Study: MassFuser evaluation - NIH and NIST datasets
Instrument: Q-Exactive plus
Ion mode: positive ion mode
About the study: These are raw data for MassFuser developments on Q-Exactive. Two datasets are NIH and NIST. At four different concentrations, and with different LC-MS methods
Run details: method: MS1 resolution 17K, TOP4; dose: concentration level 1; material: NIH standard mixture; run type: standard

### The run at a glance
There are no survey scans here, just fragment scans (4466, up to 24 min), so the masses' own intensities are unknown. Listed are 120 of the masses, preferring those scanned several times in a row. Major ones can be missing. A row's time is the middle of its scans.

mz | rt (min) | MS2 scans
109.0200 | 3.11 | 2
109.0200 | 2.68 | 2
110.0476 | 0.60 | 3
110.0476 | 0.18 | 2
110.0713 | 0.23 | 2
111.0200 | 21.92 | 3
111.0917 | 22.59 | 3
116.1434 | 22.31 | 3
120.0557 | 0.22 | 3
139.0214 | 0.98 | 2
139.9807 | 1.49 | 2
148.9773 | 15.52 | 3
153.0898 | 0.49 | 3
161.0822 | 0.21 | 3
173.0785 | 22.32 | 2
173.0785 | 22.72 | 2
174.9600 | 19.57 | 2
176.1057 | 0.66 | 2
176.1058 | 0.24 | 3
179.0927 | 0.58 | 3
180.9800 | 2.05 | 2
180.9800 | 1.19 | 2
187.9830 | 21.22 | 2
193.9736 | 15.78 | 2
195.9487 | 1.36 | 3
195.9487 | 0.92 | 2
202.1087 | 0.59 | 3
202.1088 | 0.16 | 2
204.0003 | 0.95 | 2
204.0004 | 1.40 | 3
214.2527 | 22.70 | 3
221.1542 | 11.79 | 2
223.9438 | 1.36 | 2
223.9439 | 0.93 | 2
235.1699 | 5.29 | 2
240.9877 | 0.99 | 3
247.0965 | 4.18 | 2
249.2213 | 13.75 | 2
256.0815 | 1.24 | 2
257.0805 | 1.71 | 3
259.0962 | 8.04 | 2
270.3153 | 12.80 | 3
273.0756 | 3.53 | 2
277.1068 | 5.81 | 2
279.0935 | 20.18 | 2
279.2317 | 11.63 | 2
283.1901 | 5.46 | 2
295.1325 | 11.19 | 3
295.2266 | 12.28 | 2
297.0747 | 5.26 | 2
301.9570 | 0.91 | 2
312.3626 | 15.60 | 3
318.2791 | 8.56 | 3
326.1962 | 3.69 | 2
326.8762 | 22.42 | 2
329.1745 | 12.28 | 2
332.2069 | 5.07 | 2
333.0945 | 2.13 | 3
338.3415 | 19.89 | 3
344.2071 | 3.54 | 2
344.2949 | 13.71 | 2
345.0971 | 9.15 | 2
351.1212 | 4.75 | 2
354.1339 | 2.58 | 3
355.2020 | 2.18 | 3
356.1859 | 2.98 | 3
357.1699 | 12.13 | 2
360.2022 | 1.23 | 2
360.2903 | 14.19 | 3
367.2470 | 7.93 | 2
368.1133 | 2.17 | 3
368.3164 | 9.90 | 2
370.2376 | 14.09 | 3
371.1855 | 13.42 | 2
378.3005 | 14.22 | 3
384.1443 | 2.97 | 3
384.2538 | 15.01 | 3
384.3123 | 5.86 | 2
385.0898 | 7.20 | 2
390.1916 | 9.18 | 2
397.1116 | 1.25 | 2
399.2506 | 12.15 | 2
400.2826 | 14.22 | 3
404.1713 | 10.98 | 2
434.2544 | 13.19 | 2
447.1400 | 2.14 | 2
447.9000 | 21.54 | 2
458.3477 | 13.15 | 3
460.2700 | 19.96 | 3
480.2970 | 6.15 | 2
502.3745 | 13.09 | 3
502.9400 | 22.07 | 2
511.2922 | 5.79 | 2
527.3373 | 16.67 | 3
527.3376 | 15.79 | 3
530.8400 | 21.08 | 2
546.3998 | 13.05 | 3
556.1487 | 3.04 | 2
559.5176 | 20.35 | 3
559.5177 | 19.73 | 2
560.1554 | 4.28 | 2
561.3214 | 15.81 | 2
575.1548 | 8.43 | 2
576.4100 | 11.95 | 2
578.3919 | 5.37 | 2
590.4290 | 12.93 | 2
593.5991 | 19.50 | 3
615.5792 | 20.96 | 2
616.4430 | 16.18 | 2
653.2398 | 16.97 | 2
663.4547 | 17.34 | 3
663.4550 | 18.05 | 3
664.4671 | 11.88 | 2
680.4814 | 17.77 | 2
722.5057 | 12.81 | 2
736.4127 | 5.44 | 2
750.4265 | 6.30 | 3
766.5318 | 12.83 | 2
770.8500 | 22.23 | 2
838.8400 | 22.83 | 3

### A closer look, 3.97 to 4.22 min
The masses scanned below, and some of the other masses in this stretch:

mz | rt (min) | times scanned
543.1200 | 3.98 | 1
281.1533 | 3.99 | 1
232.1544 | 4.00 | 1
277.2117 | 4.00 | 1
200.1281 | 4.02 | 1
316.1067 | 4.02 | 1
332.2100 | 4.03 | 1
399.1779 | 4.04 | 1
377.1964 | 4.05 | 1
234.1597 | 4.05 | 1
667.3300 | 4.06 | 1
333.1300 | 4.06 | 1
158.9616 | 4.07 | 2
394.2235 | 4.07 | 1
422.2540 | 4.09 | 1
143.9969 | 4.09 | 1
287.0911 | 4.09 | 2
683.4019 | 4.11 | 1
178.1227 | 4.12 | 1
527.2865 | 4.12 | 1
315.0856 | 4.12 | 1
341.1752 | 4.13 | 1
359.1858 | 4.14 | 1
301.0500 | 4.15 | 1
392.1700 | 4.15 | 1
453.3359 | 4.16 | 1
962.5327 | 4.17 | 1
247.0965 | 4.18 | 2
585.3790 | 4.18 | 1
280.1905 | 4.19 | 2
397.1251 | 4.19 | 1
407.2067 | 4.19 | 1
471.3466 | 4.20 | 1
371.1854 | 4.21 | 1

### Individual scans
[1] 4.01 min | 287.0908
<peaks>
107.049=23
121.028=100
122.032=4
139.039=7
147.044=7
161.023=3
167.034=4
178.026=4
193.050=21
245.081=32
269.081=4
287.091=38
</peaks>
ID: C16H14O5, seen as [M+H]+. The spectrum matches licochalcone B, O(C)c1c(C=CC(=O)c2ccc(O)cc2)ccc(O)c1O (MSI level 2).
Assigned peaks: 287.091 C16H15O5+ (precursor); 269.081 C16H13O4+ (loss of H2O); 245.081 C14H13O4+ (loss of C2H2O); 193.050 C10H9O4+ (loss of C6H6O); 167.034 C8H7O4+; 161.023 C9H5O3+; 147.044 C9H7O2+ coumaroyl acylium; 139.039 C7H7O3+; 121.028 C7H5O2+; 107.049 C7H7O+

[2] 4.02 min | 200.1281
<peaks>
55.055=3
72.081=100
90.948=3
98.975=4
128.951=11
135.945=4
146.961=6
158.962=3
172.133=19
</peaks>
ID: Composition C10H18NO3+; not identified further. Estimated probability 0.99.
Assigned peaks: 172.133 C9H18NO2+ (loss of CO); 72.081 C4H10N+

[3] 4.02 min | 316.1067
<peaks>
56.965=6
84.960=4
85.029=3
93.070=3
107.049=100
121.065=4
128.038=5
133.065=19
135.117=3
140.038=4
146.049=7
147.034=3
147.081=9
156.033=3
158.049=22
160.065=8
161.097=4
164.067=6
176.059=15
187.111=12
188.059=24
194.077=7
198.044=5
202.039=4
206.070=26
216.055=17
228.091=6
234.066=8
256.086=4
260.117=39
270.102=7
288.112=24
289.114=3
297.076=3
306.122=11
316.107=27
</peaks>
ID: Likely calcium adduct ion: CaC12H22NO6+. Estimated probability 0.66.

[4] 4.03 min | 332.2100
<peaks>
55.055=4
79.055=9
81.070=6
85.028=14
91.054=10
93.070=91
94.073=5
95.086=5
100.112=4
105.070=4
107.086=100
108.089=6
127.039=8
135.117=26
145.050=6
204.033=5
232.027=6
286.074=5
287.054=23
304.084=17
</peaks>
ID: Fragments with one fitting formula: 135.117 C10H15+, 127.039 C6H7O3+, 107.086 C8H11+, 95.086 C7H11+, 93.070 C7H9+, 91.054 C7H7+, 85.028 C4H5O2+, 81.070 C6H9+, 79.055 C6H7+.

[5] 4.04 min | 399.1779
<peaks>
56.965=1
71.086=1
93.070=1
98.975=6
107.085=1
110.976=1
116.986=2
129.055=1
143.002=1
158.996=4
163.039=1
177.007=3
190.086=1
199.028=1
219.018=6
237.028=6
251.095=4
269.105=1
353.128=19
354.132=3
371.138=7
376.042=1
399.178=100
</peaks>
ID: Composition C21H28NaO6+; not identified further. Another ion of the same compound would help confirm this.

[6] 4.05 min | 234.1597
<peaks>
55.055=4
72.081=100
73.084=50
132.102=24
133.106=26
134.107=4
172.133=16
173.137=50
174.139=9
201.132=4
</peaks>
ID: Fragments with one fitting formula: 72.081 C4H10N+.

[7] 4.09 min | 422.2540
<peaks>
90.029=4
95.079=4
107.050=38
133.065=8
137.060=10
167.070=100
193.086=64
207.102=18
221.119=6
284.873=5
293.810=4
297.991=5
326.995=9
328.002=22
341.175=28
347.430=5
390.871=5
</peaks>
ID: Ion C23H36NO6+, likely [M+NH4]+ of C23H32O6; structure open. Estimated probability 0.98. Likely class: Diarylheptanoids.
Assigned peaks: 341.175 C21H25O4+; 207.102 C12H15O3+; 193.086 C11H13O3+; 167.070 C9H11O3+; 137.060 C8H9O2+; 133.065 C9H9O+; 107.050 C7H7O+

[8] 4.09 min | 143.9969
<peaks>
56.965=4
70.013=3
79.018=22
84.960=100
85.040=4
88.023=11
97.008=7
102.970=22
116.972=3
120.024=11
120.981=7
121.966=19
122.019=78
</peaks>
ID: Reads as inorganic or metal-containing ion. A better scan would help confirm this. Estimated probability 0.78.

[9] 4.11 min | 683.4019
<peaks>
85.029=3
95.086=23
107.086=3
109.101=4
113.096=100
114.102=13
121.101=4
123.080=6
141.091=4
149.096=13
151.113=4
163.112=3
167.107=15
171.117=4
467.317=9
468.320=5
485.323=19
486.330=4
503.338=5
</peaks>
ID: Ion C36H59O12+, likely [M+H]+ of C36H58O12; structure open. Estimated probability 0.91. Likely class: Steroids and steroid derivatives.
Assigned peaks: 503.338 C30H47O6+; 167.107 C10H15O2+; 149.096 C10H13O+; 141.091 C8H13O2+; 123.080 C8H11O+; 121.101 C9H13+; 113.096 C7H13O+; 95.086 C7H11+

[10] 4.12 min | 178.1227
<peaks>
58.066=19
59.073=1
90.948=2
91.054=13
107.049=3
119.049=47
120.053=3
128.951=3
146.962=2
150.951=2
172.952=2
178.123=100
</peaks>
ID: Composition C11H16NO+; not identified further. Estimated probability 1.00.
Structure candidates for C11H16NO [M]+, most likely first: (3-formylphenyl)methyl-trimethylazanium, C[N+](C)(C)Cc1cccc(C=O)c1 (34%); (2-formylphenyl)methyl-trimethylazanium, C[N+](C)(C)Cc1ccccc1C=O (27%); trimethyl(phenacyl)azanium, C[N+](C)(C)CC(=O)c1ccccc1 (16%); (4-formylphenyl)methyl-trimethylazanium, C[N+](C)(C)Cc1ccc(C=O)cc1 (4%); something else (19%)
Assigned peaks: 178.123 C11H16NO+ (precursor); 119.049 C8H7O+ (loss of C3H9N); 107.049 C7H7O+ (loss of C4H9N); 91.054 C7H7+ (loss of C4H9NO); 58.066 C3H8N+

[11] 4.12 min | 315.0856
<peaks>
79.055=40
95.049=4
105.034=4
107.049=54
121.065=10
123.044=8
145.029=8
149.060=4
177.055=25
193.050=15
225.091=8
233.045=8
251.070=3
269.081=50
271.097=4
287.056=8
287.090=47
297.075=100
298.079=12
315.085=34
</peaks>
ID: Composition C17H15O6+; not identified further. Estimated probability 1.00.
Assigned peaks: 315.085 C17H15O6+ (precursor); 297.075 C17H13O5+ (loss of H2O); 287.090 C16H15O5+ (loss of CO); 287.056 C15H11O6+ (loss of C2H4); 269.081 C16H13O4+ (loss of CH2O2); 233.045 C12H9O5+ (loss of C5H6O); 225.091 C15H13O2+ (loss of C2H2O4); 193.050 C10H9O4+; 177.055 C10H9O3+; 149.060 C9H9O2+; 145.029 C9H5O2+; 123.044 C7H7O2+; 121.065 C8H9O+; 107.049 C7H7O+; 79.055 C6H7+

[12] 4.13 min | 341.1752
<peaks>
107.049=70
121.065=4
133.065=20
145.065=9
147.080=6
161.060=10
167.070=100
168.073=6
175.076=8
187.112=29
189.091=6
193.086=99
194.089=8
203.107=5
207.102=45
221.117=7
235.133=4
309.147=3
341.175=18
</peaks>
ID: Composition C21H25O4+; not identified further. Estimated probability 0.99.
Assigned peaks: 341.175 C21H25O4+ (precursor); 221.117 C13H17O3+; 207.102 C12H15O3+; 203.107 C13H15O2+; 193.086 C11H13O3+; 189.091 C12H13O2+; 187.112 C13H15O+; 175.076 C11H11O2+; 167.070 C9H11O3+; 161.060 C10H9O2+; 147.080 C10H11O+; 145.065 C10H9O+; 133.065 C9H9O+; 107.049 C7H7O+

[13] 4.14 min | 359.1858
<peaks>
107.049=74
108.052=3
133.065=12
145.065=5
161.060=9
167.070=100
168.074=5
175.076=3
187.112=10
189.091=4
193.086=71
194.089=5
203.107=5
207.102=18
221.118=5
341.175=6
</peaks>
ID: Tentatively Diarylcomosol III, COc1cc(CCC(O)CC(O)CCc2ccc(O)cc2)cc(OC)c1O (C21H28O6, [M+H-H2O]+). Estimated probability 0.68. Likely class: Diarylheptanoids.
Structure candidates for C21H28O6 [M+H-H2O]+, most likely first: Diarylcomosol III, COc1cc(CCC(O)CC(O)CCc2ccc(O)cc2)cc(OC)c1O (68%); something else (32%)
Assigned peaks: 341.175 C21H25O4+ (loss of H2O); 221.118 C13H17O3+; 207.102 C12H15O3+; 203.107 C13H15O2+; 193.086 C11H13O3+; 187.112 C13H15O+; 167.070 C9H11O3+; 161.060 C10H9O2+; 145.065 C10H9O+; 133.065 C9H9O+; 107.049 C7H7O+

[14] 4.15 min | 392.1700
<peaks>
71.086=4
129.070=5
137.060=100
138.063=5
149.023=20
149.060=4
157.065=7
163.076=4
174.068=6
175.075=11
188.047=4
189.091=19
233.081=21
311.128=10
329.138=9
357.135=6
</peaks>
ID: Formula C20H22O7, ion [M+NH4]+. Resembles Nortrachelogenin (COc1cc(CC2COC(=O)C2(O)Cc2ccc(O)c(OC)c2)ccc1O) but not peak for peak; possibly an isomer.
Assigned peaks: 357.135 C20H21O6+ (loss of H2O + NH3); 329.138 C19H21O5+ (loss of CH5NO2); 311.128 C19H19O4+; 233.081 C13H13O4+; 189.091 C12H13O2+; 175.075 C11H11O2+; 163.076 C10H11O2+; 157.065 C11H9O+; 149.060 C9H9O2+; 137.060 C8H9O2+; 129.070 C10H9+

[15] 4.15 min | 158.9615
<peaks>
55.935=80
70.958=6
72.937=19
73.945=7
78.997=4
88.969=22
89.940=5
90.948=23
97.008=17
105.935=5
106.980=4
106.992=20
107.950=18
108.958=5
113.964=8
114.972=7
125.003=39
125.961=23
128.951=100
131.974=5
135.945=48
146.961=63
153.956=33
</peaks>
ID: Reads as salt cluster ion. Estimated probability 0.80.

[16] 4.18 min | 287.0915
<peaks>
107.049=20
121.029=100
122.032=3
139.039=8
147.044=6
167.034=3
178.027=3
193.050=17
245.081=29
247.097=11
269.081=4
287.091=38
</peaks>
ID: Neutral formula C16H14O5 ([M+H]+); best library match licochalcone B, SMILES c1cc(C(=O)C=Cc2ccc(O)c(O)c2OC)ccc1O.
Assigned peaks: 287.091 C16H15O5+ (precursor); 269.081 C16H13O4+ (loss of H2O); 245.081 C14H13O4+ (loss of C2H2O); 193.050 C10H9O4+ (loss of C6H6O); 167.034 C8H7O4+; 147.044 C9H7O2+ coumaroyl acylium; 139.039 C7H7O3+; 121.029 C7H5O2+; 107.049 C7H7O+

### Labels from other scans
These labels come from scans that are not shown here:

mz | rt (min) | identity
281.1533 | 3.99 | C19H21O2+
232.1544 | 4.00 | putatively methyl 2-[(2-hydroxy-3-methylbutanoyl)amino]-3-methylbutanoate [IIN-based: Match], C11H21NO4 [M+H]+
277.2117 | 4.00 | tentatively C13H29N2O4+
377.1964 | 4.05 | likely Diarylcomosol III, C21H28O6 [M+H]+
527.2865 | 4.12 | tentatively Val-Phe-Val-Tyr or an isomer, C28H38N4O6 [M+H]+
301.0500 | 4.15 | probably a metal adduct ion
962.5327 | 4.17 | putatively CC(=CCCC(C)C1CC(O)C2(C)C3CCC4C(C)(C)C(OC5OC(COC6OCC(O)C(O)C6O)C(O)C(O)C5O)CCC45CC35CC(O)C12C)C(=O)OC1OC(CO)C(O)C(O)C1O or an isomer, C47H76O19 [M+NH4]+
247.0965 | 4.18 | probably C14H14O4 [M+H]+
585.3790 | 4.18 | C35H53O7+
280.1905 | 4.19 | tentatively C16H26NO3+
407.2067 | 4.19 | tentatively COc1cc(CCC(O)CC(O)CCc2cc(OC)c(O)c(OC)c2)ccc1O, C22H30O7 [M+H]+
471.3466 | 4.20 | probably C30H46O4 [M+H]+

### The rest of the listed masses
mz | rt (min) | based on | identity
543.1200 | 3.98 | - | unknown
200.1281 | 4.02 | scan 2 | C10H18NO3+
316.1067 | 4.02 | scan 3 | probably a calcium adduct ion
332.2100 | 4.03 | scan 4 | unknown
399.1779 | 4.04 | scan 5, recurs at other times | probably C21H28NaO6+ (perhaps background, or a peak's tail)
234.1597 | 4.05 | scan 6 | unknown
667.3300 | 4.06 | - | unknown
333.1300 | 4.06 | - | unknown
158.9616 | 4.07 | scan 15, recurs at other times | probably a salt cluster ion (perhaps background, or a peak's tail)
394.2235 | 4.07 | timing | probably [M+NH4]+ of the molecule that gives 377.1964 (likely Diarylcomosol III)
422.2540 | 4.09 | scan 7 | probably C23H32O6 [M+NH4]+
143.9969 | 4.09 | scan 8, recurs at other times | probably an inorganic or metal-containing ion (perhaps background, or a peak's tail)
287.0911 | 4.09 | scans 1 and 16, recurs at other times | putatively licochalcone B, C16H14O5 [M+H]+ (perhaps background, or a peak's tail)
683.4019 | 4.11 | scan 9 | probably C36H58O12 [M+H]+
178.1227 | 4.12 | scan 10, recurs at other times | C11H16NO+ (perhaps background, or a peak's tail)
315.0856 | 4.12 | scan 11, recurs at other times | C17H15O6+ (perhaps background, or a peak's tail)
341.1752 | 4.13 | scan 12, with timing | probably [M+H-2H2O]+ of the molecule that gives 359.1858 (tentatively Diarylcomosol III)
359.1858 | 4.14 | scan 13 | tentatively Diarylcomosol III, C21H28O6 [M+H-H2O]+
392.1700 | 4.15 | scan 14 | tentatively Nortrachelogenin or an isomer, C20H22O7 [M+NH4]+
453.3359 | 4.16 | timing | probably [M+H-H2O]+ of the molecule that gives 471.3466 (C30H46O4)
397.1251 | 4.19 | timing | probably [M+Na]+ of the molecule that gives 392.1700 (tentatively Nortrachelogenin or an isomer)
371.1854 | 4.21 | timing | probably [M+H-2H2O]+ of the molecule that gives 407.2067 (C22H30O7)

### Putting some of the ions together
- At 4.05 min, 2 masses probably come from one molecule, likely Diarylcomosol III (C21H28O6): 377.1964 [M+H]+ and 394.2235 [M+NH4]+.
- At 4.14 min, 2 masses probably come from one molecule, tentatively Diarylcomosol III (C21H28O6): 359.1858 [M+H-H2O]+ and 341.1752 [M+H-2H2O]+.
- At 4.15 min, 2 masses probably come from one molecule, tentatively Nortrachelogenin or an isomer (C20H22O7): 392.1700 [M+NH4]+ and 397.1251 [M+Na]+.
- At 4.19 min, 2 masses probably come from one molecule, tentatively COc1cc(CCC(O)CC(O)CCc2cc(OC)c(O)c(OC)c2)ccc1O (C22H30O7): 407.2067 [M+H]+ and 371.1854 [M+H-2H2O]+.
- At 4.20 min, 2 masses probably come from one molecule, C30H46O4: 471.3466 [M+H]+ and 453.3359 [M+H-H2O]+.